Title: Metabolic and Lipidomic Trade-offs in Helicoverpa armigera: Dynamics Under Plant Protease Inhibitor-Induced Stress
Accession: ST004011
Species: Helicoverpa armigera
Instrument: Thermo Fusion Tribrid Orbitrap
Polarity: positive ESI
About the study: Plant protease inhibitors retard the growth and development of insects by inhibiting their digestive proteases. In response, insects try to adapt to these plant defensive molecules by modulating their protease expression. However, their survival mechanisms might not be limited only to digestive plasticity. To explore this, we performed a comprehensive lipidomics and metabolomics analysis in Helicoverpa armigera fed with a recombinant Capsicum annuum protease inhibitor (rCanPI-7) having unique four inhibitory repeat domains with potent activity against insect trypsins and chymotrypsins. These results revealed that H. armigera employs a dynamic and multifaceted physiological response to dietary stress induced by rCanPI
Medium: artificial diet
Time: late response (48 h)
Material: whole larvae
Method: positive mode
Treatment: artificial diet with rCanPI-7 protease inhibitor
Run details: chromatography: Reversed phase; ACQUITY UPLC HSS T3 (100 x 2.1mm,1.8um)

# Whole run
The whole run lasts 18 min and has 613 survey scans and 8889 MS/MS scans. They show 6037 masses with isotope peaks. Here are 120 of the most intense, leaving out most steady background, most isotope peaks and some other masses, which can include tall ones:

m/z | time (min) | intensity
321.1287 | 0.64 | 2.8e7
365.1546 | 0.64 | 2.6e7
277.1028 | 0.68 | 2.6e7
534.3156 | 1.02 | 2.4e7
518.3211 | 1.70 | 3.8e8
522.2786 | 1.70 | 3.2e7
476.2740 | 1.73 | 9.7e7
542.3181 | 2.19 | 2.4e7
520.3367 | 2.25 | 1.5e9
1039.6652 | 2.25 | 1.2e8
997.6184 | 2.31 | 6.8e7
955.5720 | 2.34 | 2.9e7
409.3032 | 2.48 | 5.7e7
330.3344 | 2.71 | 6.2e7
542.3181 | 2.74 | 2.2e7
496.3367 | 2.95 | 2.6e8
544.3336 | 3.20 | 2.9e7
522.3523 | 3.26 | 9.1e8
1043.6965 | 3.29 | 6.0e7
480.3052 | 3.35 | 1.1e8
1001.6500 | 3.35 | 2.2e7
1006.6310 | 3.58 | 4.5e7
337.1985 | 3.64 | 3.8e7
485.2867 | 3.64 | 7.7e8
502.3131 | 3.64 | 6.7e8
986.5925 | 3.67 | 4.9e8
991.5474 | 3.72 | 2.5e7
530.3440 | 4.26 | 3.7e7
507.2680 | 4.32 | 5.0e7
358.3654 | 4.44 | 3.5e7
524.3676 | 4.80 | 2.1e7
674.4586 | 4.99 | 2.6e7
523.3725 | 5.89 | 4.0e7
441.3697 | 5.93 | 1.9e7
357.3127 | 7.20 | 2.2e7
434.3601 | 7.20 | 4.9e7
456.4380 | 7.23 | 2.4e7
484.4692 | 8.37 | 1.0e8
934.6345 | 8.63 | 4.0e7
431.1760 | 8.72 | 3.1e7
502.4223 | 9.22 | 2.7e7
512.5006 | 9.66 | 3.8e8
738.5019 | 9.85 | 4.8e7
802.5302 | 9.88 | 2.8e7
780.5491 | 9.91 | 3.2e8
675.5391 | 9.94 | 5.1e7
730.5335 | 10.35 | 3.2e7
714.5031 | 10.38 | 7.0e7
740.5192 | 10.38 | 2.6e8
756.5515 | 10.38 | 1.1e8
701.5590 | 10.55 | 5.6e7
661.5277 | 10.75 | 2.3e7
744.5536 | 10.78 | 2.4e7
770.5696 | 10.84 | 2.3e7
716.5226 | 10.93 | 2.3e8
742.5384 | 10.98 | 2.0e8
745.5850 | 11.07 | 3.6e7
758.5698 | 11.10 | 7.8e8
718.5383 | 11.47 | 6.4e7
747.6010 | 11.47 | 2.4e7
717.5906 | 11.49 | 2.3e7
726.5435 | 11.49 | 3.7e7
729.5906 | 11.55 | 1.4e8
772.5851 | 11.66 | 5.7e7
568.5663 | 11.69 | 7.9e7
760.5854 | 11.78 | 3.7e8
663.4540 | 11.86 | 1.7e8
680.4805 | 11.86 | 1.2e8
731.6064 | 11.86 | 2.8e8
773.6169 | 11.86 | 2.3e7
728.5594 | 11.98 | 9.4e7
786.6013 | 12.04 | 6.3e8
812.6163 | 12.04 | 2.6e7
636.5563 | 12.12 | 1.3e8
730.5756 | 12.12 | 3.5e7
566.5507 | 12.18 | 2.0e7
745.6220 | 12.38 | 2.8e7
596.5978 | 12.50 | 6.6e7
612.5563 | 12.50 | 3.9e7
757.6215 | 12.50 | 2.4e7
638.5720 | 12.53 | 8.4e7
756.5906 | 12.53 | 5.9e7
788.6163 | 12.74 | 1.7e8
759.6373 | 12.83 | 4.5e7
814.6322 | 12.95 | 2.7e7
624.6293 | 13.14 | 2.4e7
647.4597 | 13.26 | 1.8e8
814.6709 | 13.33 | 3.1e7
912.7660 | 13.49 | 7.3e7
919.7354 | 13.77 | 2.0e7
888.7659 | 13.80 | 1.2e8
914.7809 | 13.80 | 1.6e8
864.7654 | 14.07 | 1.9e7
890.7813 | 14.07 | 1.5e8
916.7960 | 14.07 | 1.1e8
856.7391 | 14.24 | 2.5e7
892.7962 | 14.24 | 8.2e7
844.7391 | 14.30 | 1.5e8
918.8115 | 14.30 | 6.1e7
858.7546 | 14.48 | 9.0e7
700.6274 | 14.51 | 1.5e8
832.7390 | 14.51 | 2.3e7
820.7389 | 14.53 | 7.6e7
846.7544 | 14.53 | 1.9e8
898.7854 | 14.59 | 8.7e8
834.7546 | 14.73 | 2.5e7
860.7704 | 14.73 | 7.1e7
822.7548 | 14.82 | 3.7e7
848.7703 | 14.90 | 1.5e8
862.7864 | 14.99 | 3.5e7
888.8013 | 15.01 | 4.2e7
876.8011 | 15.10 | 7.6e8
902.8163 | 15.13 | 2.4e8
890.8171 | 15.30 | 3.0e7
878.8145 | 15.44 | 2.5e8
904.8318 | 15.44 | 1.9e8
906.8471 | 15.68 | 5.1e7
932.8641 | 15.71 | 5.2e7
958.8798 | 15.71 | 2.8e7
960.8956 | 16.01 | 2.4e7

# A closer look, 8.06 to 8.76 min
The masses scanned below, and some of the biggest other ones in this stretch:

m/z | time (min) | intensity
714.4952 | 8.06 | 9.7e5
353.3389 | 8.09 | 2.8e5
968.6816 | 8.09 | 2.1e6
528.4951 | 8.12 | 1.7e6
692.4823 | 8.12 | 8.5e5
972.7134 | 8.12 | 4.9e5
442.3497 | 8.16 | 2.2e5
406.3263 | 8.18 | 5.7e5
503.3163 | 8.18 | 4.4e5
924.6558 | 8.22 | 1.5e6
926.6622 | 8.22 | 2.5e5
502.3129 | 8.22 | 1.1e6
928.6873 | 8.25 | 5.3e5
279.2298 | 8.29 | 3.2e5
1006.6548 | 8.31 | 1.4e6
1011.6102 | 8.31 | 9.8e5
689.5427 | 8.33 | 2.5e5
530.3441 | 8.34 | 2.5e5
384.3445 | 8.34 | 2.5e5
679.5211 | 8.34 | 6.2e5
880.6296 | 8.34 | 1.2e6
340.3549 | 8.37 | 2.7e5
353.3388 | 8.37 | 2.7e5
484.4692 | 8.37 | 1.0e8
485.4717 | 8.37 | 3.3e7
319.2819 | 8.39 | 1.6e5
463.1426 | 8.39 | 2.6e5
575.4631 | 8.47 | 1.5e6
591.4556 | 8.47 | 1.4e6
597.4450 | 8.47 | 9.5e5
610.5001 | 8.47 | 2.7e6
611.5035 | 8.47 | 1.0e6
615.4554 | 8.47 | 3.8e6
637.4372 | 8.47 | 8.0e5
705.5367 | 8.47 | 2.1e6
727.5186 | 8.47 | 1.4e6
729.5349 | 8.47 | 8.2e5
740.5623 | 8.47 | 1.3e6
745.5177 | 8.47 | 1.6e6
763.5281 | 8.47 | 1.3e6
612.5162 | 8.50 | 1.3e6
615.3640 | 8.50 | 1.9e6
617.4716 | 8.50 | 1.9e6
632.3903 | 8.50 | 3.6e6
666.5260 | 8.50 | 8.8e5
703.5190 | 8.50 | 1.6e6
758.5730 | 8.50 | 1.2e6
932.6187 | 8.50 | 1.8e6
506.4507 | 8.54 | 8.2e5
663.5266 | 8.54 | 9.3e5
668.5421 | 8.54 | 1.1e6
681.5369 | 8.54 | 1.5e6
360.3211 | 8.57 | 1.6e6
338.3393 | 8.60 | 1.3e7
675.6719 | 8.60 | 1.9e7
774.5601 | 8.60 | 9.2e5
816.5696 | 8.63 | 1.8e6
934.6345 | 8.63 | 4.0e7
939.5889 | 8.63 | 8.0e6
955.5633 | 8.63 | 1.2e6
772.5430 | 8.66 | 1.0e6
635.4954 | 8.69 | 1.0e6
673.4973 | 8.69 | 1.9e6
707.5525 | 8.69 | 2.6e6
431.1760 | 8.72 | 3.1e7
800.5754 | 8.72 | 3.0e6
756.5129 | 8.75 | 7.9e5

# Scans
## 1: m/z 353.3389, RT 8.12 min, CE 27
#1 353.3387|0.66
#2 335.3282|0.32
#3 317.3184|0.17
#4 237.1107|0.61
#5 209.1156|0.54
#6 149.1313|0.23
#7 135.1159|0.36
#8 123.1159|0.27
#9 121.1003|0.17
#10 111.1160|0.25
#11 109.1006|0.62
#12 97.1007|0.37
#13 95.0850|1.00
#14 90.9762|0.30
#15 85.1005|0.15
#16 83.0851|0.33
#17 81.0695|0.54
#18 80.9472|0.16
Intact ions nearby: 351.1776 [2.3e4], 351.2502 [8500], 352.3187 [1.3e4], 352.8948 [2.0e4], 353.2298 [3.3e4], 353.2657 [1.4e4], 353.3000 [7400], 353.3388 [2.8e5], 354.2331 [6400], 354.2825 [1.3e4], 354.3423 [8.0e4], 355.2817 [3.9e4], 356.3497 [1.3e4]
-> Ion C23H45O2+, likely [M+H]+ of C23H44O2; structure open.
Possible structures for C23H44O2 [M+H]+ (probability):
- tricosane-2,21-dione, CCC(=O)CCCCCCCCCCCCCCCCCCC(C)=O (0.11)
- none of these (0.89)
Assigned peaks:
- 81.0695 C6H9+
- 83.0851 C6H11+
- 85.1005 C6H13+
- 95.0850 C7H11+
- 97.1007 C7H13+
- 109.1006 C8H13+
- 111.1160 C8H15+
- 121.1003 C9H13+
- 123.1159 C9H15+
- 135.1159 C10H15+
- 149.1313 C11H17+
- 317.3184 C23H41+ (2 H2O lost)
- 335.3282 C23H43O+ (H2O lost)
- 353.3387 precursor

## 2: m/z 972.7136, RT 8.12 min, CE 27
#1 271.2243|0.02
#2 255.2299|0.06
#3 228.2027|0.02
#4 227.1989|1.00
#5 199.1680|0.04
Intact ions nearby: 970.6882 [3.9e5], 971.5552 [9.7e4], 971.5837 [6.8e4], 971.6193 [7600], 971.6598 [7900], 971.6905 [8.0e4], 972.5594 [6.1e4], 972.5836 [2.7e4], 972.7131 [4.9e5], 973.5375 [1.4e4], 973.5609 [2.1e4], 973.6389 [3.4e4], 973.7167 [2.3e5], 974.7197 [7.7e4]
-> Ion C50H102NO16+, likely [M+NH4]+ of C50H98O16; structure open. Class: Glycerolipids.
Assigned peaks:
- 199.1680 C12H23O2+
- 227.1989 C14H27O2+
- 255.2299 C16H31O2+

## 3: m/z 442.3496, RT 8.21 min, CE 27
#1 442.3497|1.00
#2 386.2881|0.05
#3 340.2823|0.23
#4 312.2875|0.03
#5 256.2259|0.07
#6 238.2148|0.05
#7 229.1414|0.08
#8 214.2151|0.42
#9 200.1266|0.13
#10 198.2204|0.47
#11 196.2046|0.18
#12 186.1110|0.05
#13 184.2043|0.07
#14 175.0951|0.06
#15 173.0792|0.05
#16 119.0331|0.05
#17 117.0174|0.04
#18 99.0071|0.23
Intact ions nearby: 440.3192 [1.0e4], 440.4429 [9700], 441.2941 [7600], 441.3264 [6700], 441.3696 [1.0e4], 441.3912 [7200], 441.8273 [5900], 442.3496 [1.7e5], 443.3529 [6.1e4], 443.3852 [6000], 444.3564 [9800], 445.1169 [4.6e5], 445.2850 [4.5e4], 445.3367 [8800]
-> Ion formula probably C25H48NO5+.
Assigned peaks:
- 99.0071 C4H3O3+
- 117.0174 C4H5O4+
- 119.0331 C4H7O4+
- 173.0792 C8H13O4+
- 175.0951 C8H15O4+
- 184.2043 C12H26N+
- 186.1110 C9H16NO3+
- 196.2046 C13H26N+
- 198.2204 C13H28N+
- 200.1266 C10H18NO3+
- 214.2151 C13H28NO+
- 229.1414 C12H21O4+
- 238.2148 C15H28NO+
- 256.2259 C15H30NO2+
- 312.2875 C19H38NO2+
- 340.2823 C20H38NO3+
- 386.2881 C21H40NO5+ (C4H8 lost)
- 442.3497 precursor

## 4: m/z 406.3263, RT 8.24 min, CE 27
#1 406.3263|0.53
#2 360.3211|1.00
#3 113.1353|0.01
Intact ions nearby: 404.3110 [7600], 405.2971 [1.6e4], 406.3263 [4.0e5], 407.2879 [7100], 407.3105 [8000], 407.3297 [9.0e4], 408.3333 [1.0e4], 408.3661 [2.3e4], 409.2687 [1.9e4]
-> Ion formula probably C23H45NNaO3+. A better scan would help confirm this.
Possible structures for C23H45NO3 [M+Na]+ (probability):
- Serinolamide A, CCCCCCCCCCCCCC=CCCC(=O)N(C)C(CO)COC (0.11)
- 11-(dodecanoylamino)undecanoic acid, CCCCCCCCCCCC(=O)NCCCCCCCCCCC(=O)O (0.03)
- none of these (0.86)
Assigned peaks:
- 360.3211 C22H43NNaO+ (CH2O2 lost)
- 406.3263 precursor

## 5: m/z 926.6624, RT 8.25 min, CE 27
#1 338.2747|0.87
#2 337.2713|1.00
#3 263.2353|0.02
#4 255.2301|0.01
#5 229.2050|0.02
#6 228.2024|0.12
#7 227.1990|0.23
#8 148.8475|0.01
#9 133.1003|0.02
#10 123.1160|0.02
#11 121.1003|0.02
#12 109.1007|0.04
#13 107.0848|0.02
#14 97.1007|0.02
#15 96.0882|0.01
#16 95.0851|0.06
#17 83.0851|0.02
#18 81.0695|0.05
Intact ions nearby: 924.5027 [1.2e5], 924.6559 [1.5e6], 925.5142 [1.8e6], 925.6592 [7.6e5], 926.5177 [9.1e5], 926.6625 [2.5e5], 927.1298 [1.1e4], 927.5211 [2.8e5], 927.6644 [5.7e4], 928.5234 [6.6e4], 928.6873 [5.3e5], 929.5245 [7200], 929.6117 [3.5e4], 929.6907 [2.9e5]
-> Fragments with one fitting formula: 95.0851 C7H11+, 81.0695 C6H9+. No confident formula. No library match. The spectrum may be mixed.

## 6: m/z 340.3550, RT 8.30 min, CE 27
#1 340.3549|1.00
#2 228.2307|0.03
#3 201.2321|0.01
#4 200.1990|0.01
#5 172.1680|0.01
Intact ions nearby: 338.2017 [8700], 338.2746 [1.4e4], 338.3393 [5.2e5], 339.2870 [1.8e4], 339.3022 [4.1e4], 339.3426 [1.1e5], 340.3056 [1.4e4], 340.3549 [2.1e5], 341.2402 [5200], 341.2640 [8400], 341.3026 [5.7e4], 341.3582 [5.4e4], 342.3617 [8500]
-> [M+H]+ of C22H45NO; a weak lead is N-octyltetradecanamide, CCCCCCCCCCCCCC(=O)NCCCCCCCC or something close to it.
Possible structures for C22H45NO [M+H]+ (probability):
- N-octyltetradecanamide, CCCCCCCCCCCCCC(=O)NCCCCCCCC (0.41)
- N-decyldodecanamide, CCCCCCCCCCCC(=O)NCCCCCCCCCC (0.04)
- none of these (0.55)
Assigned peaks:
- 172.1680 C10H22NO+
- 200.1990 C12H26NO+
- 228.2307 C14H30NO+
- 340.3549 precursor

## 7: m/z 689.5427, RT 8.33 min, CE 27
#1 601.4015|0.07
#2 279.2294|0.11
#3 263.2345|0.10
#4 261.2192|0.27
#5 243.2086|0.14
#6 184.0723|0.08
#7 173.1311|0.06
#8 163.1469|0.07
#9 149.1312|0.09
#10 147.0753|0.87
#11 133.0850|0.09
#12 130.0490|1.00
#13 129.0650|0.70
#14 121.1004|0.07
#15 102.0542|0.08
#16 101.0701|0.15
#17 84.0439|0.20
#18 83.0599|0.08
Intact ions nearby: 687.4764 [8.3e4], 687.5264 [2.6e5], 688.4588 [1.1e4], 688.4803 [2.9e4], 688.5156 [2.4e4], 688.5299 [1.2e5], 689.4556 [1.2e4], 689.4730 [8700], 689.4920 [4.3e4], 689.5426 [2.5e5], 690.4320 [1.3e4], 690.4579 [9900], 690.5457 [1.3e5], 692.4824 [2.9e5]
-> Ion C41H73N2O6+, likely [M+H]+ of C41H72N2O6; structure open. Class: Carboxylic acids and derivatives.
Possible structures for C41H72N2O6 [M+H]+ (probability):
- CCCCCCCCC=CCCCCCCCC(=O)OC(C)CCCC=CCC=CCCCCCCCC(=O)NC(CCC(N)=O)C(=O)O (in silico) (0.07)
- CCCCCC=CCC=CC(CCCCCCC(=O)NC(CCC(N)=O)C(=O)O)OC(=O)CCCCCCCC=CCCCCCCCC (in silico) (0.05)
- none of these (0.88)
Assigned peaks:
- 83.0599 C4H7N2+
- 84.0439 C4H6NO+
- 101.0701 C4H9N2O+
- 102.0542 C4H8NO2+
- 121.1004 C9H13+
- 129.0650 C5H9N2O2+
- 130.0490 C5H8NO3+
- 147.0753 C5H11N2O3+
- 149.1312 C11H17+
- 163.1469 C12H19+
- 173.1311 C13H17+
- 243.2086 C18H27+
- 261.2192 C18H29O+
- 263.2345 C18H31O+
- 279.2294 C18H31O2+

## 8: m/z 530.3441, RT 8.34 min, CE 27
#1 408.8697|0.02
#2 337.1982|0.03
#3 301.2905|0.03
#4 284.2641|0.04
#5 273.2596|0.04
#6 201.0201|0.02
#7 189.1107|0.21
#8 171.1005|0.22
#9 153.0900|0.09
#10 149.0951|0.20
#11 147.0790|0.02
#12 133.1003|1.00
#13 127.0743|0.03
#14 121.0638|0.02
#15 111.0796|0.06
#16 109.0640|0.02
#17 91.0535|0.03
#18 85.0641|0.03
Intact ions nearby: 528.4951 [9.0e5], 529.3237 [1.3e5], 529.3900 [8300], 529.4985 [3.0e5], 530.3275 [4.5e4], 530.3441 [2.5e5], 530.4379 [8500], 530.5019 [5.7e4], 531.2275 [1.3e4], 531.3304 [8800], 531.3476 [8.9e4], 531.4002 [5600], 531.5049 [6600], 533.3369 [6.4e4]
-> Ion C31H48NO6+, likely [M+NH4]+ of C31H44O6; structure open. Class: Benzene and substituted derivatives.
Assigned peaks:
- 111.0796 C7H11O+
- 133.1003 C10H13+
- 149.0951 C10H13O+
- 153.0900 C9H13O2+
- 171.1005 C9H15O3+
- 189.1107 C9H17O4+

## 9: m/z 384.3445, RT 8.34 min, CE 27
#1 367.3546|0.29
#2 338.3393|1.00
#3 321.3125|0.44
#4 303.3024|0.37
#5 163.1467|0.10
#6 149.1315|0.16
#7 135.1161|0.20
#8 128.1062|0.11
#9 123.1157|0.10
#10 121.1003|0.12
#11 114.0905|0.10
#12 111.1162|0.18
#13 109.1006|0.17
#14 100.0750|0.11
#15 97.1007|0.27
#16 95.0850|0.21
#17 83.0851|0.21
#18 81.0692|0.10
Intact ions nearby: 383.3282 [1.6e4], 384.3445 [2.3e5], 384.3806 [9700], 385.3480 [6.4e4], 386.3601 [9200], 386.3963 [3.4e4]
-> Ion C23H46NO3+, likely [M+H]+ of C23H45NO3; structure open. A better scan would help confirm this.
Possible structures for C23H45NO3 [M+H]+ (probability):
- 23-amino-23-oxotricosanoic acid, NC(=O)CCCCCCCCCCCCCCCCCCCCCC(=O)O (0.13)
- none of these (0.87)
Assigned peaks:
- 81.0692 C6H9+
- 83.0851 C6H11+
- 95.0850 C7H11+
- 97.1007 C7H13+
- 100.0750 C5H10NO+
- 109.1006 C8H13+
- 111.1162 C8H15+
- 114.0905 C6H12NO+
- 121.1003 C9H13+
- 123.1157 C9H15+
- 128.1062 C7H14NO+
- 135.1161 C10H15+
- 149.1315 C11H17+
- 163.1467 C12H19+
- 303.3024 C22H39+
- 321.3125 C22H41O+ (CH5NO2 lost)
- 338.3393 C22H44NO+ (CH2O2 lost)

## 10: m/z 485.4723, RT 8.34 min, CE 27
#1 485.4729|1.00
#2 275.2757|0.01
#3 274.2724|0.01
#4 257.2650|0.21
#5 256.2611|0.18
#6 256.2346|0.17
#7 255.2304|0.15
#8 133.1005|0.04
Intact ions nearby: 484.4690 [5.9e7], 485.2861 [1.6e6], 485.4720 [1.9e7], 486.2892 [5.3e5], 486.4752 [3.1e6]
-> The ion is C30H62NO3+. What was isolated is the M+1 isotope of that ion.

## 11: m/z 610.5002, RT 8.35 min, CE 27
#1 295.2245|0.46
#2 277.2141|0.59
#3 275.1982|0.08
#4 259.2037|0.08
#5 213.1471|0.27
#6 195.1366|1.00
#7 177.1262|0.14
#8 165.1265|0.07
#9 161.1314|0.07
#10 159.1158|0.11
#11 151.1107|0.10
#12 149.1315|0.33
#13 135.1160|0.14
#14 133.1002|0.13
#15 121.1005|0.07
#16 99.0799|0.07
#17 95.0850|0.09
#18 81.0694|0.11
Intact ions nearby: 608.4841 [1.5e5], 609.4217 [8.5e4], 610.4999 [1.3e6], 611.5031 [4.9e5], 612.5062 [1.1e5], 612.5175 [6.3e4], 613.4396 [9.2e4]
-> Ion C36H68NO6+, likely [M+NH4]+ of C36H64O6; structure open.
Assigned peaks:
- 81.0694 C6H9+
- 95.0850 C7H11+
- 99.0799 C6H11O+
- 121.1005 C9H13+
- 133.1002 C10H13+
- 135.1160 C10H15+
- 149.1315 C11H17+
- 151.1107 C10H15O+
- 159.1158 C12H15+
- 161.1314 C12H17+
- 165.1265 C11H17O+
- 177.1262 C12H17O+
- 195.1366 C12H19O2+
- 213.1471 C12H21O3+
- 259.2037 C18H27O+
- 275.1982 C18H27O2+
- 277.2141 C18H29O2+
- 295.2245 C18H31O3+

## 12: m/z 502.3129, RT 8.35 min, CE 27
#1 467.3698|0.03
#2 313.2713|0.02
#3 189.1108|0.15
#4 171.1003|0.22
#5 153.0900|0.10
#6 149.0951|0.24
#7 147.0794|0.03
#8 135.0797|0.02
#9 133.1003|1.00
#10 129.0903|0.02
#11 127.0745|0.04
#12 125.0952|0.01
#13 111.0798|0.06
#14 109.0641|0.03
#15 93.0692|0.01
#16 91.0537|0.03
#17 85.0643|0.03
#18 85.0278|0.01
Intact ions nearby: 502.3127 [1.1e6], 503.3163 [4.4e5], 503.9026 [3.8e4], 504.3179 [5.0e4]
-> [M+NH4]+ of C29H40O6; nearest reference CCCc1ccc(C2OC(C(O)CO)C3OC(c4ccc(CCC)cc4)OC(CCC)C3O2)cc1, or a close isomer. Class: Benzene and substituted derivatives.
Assigned peaks:
- 85.0643 C5H9O+
- 91.0537 C7H7+
- 109.0641 C7H9O+
- 133.1003 C10H13+
- 147.0794 C10H11O+
- 149.0951 C10H13O+
- 153.0900 C9H13O2+
- 171.1003 C9H15O3+
- 189.1108 C9H17O4+

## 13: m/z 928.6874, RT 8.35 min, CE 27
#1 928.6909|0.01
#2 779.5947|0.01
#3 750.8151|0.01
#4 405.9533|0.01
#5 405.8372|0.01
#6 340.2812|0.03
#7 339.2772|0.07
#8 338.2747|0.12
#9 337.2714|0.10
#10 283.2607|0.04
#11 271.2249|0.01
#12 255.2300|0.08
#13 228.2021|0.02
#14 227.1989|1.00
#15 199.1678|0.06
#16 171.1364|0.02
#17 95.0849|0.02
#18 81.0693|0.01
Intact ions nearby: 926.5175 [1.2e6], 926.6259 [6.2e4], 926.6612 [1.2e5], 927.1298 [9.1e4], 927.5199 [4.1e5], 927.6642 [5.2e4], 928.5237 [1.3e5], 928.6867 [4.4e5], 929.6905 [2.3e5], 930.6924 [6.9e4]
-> [M+NH4]+ of C48H94O15; a weak lead is CCCCCCCCCCCC(=O)OCCOCCOCCOCCOCCOCCOCCOCCOCCOCCOCCOCCOC(=O)CCCCCCCCCCC or something close to it. Class: Glycerolipids.
Assigned peaks:
- 199.1678 C12H23O2+
- 227.1989 C14H27O2+
- 255.2300 C16H31O2+
- 283.2607 C18H35O2+
- 337.2714 C21H37O3+
- 928.6909 precursor

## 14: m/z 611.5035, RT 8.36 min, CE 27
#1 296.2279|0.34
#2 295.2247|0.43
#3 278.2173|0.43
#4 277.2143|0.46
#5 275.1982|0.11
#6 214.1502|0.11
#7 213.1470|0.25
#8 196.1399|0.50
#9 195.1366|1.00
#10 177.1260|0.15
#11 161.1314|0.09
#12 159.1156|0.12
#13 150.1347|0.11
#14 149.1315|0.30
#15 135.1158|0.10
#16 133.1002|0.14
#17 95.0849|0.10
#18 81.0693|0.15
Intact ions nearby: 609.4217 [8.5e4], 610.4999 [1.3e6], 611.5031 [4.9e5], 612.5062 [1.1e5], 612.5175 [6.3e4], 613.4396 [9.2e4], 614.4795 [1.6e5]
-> Ion C36H68NO6+, likely [M+NH4]+ of C36H64O6; structure open. What was isolated is the M+1 isotope of that ion.

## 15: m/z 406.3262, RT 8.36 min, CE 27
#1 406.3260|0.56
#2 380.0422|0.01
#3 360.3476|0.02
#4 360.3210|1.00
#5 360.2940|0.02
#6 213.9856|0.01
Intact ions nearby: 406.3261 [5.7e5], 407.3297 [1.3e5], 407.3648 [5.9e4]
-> The ion is C23H45NNaO3+. A better scan would help confirm this.
Possible structures for C23H45NO3 [M+Na]+ (probability):
- Serinolamide A, CCCCCCCCCCCCCC=CCCC(=O)N(C)C(CO)COC (0.19)
- 11-(dodecanoylamino)undecanoic acid, CCCCCCCCCCCC(=O)NCCCCCCCCCCC(=O)O (0.04)
- none of these (0.77)
Assigned peaks:
- 360.3210 C22H43NNaO+ (CH2O2 lost)
- 406.3260 precursor

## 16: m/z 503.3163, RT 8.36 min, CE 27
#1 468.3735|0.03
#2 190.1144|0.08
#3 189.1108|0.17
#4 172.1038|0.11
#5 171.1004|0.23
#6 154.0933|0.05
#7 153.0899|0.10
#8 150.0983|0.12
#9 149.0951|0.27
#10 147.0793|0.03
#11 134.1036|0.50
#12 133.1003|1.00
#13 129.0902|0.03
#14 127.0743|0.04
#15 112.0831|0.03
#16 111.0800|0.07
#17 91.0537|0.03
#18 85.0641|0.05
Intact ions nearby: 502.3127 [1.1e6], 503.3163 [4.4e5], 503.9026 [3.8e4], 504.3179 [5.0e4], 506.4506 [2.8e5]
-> Likely CCCc1ccc(C2OC(C(O)CO)C3OC(c4ccc(CCC)cc4)OC(CCC)C3O2)cc1 (C29H40O6, [M+NH4]+). Class: Benzene and substituted derivatives. What was isolated is the M+1 isotope of that ion.

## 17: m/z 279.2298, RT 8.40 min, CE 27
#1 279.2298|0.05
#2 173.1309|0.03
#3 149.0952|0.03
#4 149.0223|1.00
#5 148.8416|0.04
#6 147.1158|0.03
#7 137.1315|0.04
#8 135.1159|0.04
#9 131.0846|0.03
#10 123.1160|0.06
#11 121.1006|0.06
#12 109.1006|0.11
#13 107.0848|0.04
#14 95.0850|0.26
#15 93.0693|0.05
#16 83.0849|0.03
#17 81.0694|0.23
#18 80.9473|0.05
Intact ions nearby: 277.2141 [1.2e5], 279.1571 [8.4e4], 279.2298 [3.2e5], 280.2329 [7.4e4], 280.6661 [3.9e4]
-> Ion formula probably C18H31O2+. Much of the strong signal is not assigned to this ion.

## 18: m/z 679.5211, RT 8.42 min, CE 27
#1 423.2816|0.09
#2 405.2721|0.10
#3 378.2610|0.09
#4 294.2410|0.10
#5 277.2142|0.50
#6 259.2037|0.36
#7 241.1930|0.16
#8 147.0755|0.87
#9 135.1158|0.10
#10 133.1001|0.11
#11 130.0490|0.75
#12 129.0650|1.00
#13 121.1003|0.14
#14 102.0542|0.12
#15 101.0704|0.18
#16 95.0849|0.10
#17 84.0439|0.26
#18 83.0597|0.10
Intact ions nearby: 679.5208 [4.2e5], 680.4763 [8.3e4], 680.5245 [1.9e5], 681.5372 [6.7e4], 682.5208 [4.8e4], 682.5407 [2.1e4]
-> Fragments with one fitting formula: 147.0755 C5H11N2O3+, 135.1158 C10H15+, 133.1001 C10H13+, 130.0490 C5H8NO3+, 129.0650 C5H9N2O2+, 121.1003 C9H13+, 102.0542 C4H8NO2+, 101.0704 C4H9N2O+, 95.0849 C7H11+, 84.0439 C4H6NO+, 83.0597 C4H7N2+. No confident formula. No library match.

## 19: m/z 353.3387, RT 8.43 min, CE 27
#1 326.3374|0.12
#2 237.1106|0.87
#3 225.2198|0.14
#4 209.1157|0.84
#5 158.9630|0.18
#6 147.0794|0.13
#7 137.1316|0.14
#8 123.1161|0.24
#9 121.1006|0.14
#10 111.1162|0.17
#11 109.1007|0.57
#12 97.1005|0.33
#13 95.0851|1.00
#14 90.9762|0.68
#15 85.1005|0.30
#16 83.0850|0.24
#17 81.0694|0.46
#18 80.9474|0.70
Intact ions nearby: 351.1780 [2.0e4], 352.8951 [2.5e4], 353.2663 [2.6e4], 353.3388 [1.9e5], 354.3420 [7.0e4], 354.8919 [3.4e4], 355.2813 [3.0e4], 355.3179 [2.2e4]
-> Ion C23H45O2+, likely [M+H]+ of C23H44O2; structure open.
Possible structures for C23H44O2 [M+H]+ (probability):
- tricosane-2,21-dione, CCC(=O)CCCCCCCCCCCCCCCCCCC(C)=O (0.11)
- none of these (0.89)
Assigned peaks:
- 81.0694 C6H9+
- 83.0850 C6H11+
- 85.1005 C6H13+
- 95.0851 C7H11+
- 97.1005 C7H13+
- 109.1007 C8H13+
- 111.1162 C8H15+
- 121.1006 C9H13+
- 123.1161 C9H15+
- 137.1316 C10H17+
- 225.2198 C15H29O+

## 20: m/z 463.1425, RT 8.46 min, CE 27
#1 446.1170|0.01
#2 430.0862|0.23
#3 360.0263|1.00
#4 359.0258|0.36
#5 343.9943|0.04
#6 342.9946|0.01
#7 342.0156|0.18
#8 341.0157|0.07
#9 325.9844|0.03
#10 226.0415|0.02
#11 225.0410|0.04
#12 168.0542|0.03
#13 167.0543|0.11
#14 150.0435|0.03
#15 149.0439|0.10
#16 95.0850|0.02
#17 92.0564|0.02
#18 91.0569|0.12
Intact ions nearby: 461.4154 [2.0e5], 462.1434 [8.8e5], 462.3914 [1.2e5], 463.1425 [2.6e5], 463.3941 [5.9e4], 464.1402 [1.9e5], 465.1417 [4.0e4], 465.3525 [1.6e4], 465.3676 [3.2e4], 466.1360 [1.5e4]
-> Likely siloxane background ion.

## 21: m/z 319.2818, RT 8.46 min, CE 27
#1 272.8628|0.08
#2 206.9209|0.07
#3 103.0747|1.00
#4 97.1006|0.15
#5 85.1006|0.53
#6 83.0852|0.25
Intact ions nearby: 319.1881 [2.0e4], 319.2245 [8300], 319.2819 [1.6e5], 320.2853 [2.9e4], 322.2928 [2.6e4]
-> Ion C18H39O4+, likely [M+H]+ of C18H38O4; structure open. Class: Organooxygen compounds.
Possible structures for C18H38O4 [M+H]+ (probability):
- 1-[2-[2-(2-methoxyethoxy)ethoxy]ethoxy]undecane, CCCCCCCCCCCOCCOCCOCCOC (0.11)
- none of these (0.89)
Assigned peaks:
- 83.0852 C6H11+
- 85.1006 C6H13+
- 97.1006 C7H13+
- 103.0747 C5H11O2+

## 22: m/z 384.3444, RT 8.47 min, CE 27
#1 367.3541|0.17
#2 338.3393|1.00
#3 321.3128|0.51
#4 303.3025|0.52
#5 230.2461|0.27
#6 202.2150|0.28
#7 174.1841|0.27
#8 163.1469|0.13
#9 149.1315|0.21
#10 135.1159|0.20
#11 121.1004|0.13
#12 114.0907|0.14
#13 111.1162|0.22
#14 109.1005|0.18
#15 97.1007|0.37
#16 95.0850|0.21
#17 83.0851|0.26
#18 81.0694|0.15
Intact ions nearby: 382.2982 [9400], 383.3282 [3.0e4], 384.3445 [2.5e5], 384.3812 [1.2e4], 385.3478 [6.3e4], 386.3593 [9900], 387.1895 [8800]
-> Ion C23H46NO3+, likely [M+H]+ of C23H45NO3; structure open.
Possible structures for C23H45NO3 [M+H]+ (probability):
- 23-amino-23-oxotricosanoic acid, NC(=O)CCCCCCCCCCCCCCCCCCCCCC(=O)O (0.14)
- none of these (0.86)
Assigned peaks:
- 81.0694 C6H9+
- 83.0851 C6H11+
- 95.0850 C7H11+
- 97.1007 C7H13+
- 109.1005 C8H13+
- 111.1162 C8H15+
- 114.0907 C6H12NO+
- 121.1004 C9H13+
- 135.1159 C10H15+
- 149.1315 C11H17+
- 163.1469 C12H19+
- 174.1841 C10H24NO+
- 202.2150 C12H28NO+
- 230.2461 C14H32NO+
- 303.3025 C22H39+
- 321.3128 C22H41O+ (CH5NO2 lost)
- 338.3393 C22H44NO+ (CH2O2 lost)

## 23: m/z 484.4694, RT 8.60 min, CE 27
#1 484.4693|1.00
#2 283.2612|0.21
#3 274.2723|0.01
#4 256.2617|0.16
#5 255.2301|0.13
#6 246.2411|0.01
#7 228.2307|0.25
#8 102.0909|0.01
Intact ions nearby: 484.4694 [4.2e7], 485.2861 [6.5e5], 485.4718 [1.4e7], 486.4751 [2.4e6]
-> Ion formula probably C30H62NO3+.
Assigned peaks:
- 228.2307 C14H30NO+
- 255.2301 C16H31O2+
- 256.2617 C16H34NO+
- 283.2612 C18H35O2+
- 484.4693 precursor

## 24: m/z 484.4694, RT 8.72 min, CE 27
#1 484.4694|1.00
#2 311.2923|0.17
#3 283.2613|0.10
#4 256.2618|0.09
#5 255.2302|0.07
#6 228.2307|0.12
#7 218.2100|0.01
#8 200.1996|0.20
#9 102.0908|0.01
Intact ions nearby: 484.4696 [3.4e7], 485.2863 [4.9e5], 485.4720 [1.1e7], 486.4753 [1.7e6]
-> Ion formula probably C30H62NO3+. A better scan would help confirm this.
Assigned peaks:
- 200.1996 C12H26NO+
- 218.2100 C12H28NO2+
- 228.2307 C14H30NO+
- 255.2302 C16H31O2+
- 256.2618 C16H34NO+
- 283.2613 C18H35O2+
- 311.2923 C20H39O2+
- 484.4694 precursor

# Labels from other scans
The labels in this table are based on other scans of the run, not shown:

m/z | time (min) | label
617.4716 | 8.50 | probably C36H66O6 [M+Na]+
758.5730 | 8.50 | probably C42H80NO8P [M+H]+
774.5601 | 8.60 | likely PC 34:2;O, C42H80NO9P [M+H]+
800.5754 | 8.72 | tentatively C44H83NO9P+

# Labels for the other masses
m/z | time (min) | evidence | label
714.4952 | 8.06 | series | likely a PEG-type polymer or detergent, in a series 44.026 Da apart in neutral mass
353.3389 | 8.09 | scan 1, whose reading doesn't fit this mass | unlabelled
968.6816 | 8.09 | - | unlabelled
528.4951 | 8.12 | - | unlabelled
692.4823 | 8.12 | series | likely a PEG-type polymer or detergent, in a series 44.026 Da apart in neutral mass
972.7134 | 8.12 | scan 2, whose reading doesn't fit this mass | unlabelled
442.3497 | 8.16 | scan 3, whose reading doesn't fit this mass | unlabelled
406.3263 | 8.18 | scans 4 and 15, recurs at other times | tentatively C23H45NNaO3+ (perhaps background, or a peak's tail)
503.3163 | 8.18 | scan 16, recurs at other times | perhaps an isotope peak of C29H44NO6+ (perhaps background, or a peak's tail)
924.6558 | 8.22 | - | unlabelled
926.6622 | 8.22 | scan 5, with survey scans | probably an isotope peak of 924.6558
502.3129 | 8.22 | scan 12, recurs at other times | tentatively CCCc1ccc(C2OC(C(O)CO)C3OC(c4ccc(CCC)cc4)OC(CCC)C3O2)cc1 or an isomer, C29H40O6 [M+NH4]+ (perhaps background, or a peak's tail)
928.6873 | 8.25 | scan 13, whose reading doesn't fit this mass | unlabelled
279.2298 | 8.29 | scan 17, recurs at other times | tentatively C18H31O2+ (the spectrum may be mixed) (perhaps background, or a peak's tail)
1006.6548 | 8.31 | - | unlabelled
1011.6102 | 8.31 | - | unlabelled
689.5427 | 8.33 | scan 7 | probably C41H72N2O6 [M+H]+
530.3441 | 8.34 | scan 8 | probably C31H44O6 [M+NH4]+
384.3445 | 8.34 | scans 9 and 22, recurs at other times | probably C23H45NO3 [M+H]+ (perhaps background, or a peak's tail)
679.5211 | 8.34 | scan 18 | unlabelled
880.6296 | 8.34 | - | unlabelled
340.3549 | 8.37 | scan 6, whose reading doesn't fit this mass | unlabelled
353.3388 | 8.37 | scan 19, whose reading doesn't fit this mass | unlabelled
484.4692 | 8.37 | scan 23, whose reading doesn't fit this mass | unlabelled
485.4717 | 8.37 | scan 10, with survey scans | probably an isotope peak of 484.4692
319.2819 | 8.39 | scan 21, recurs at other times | probably C18H38O4 [M+H]+ (perhaps background, or a peak's tail)
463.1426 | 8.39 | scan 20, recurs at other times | probably a siloxane background ion (perhaps background, or a peak's tail)
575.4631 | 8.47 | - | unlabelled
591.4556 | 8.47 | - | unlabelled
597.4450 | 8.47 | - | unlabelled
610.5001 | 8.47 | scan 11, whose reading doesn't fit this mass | unlabelled
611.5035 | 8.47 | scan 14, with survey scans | probably an isotope peak of 610.5001
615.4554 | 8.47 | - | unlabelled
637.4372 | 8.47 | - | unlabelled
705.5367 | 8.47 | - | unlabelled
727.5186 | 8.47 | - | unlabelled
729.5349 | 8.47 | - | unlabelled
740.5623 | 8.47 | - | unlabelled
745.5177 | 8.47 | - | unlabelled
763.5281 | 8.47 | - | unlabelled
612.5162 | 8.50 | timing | probably [M+NH4]+ of the molecule that gives 617.4716 (C36H66O6)
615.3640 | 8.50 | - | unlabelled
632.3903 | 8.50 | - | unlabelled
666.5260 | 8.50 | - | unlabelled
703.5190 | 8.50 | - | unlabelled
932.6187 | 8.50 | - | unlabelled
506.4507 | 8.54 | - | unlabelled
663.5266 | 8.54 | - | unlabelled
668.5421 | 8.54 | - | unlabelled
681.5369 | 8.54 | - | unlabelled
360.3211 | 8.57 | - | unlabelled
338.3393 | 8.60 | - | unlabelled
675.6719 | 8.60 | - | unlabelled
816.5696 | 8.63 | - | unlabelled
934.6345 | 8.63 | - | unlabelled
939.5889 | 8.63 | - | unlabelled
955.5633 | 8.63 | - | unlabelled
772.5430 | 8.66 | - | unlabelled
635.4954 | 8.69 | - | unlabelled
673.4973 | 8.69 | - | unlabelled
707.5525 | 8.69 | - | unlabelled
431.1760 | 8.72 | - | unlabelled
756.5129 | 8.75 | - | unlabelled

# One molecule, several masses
- At 8.50 min, 2 masses probably come from one molecule, C36H66O6: 617.4716 [M+Na]+ and 612.5162 [M+NH4]+.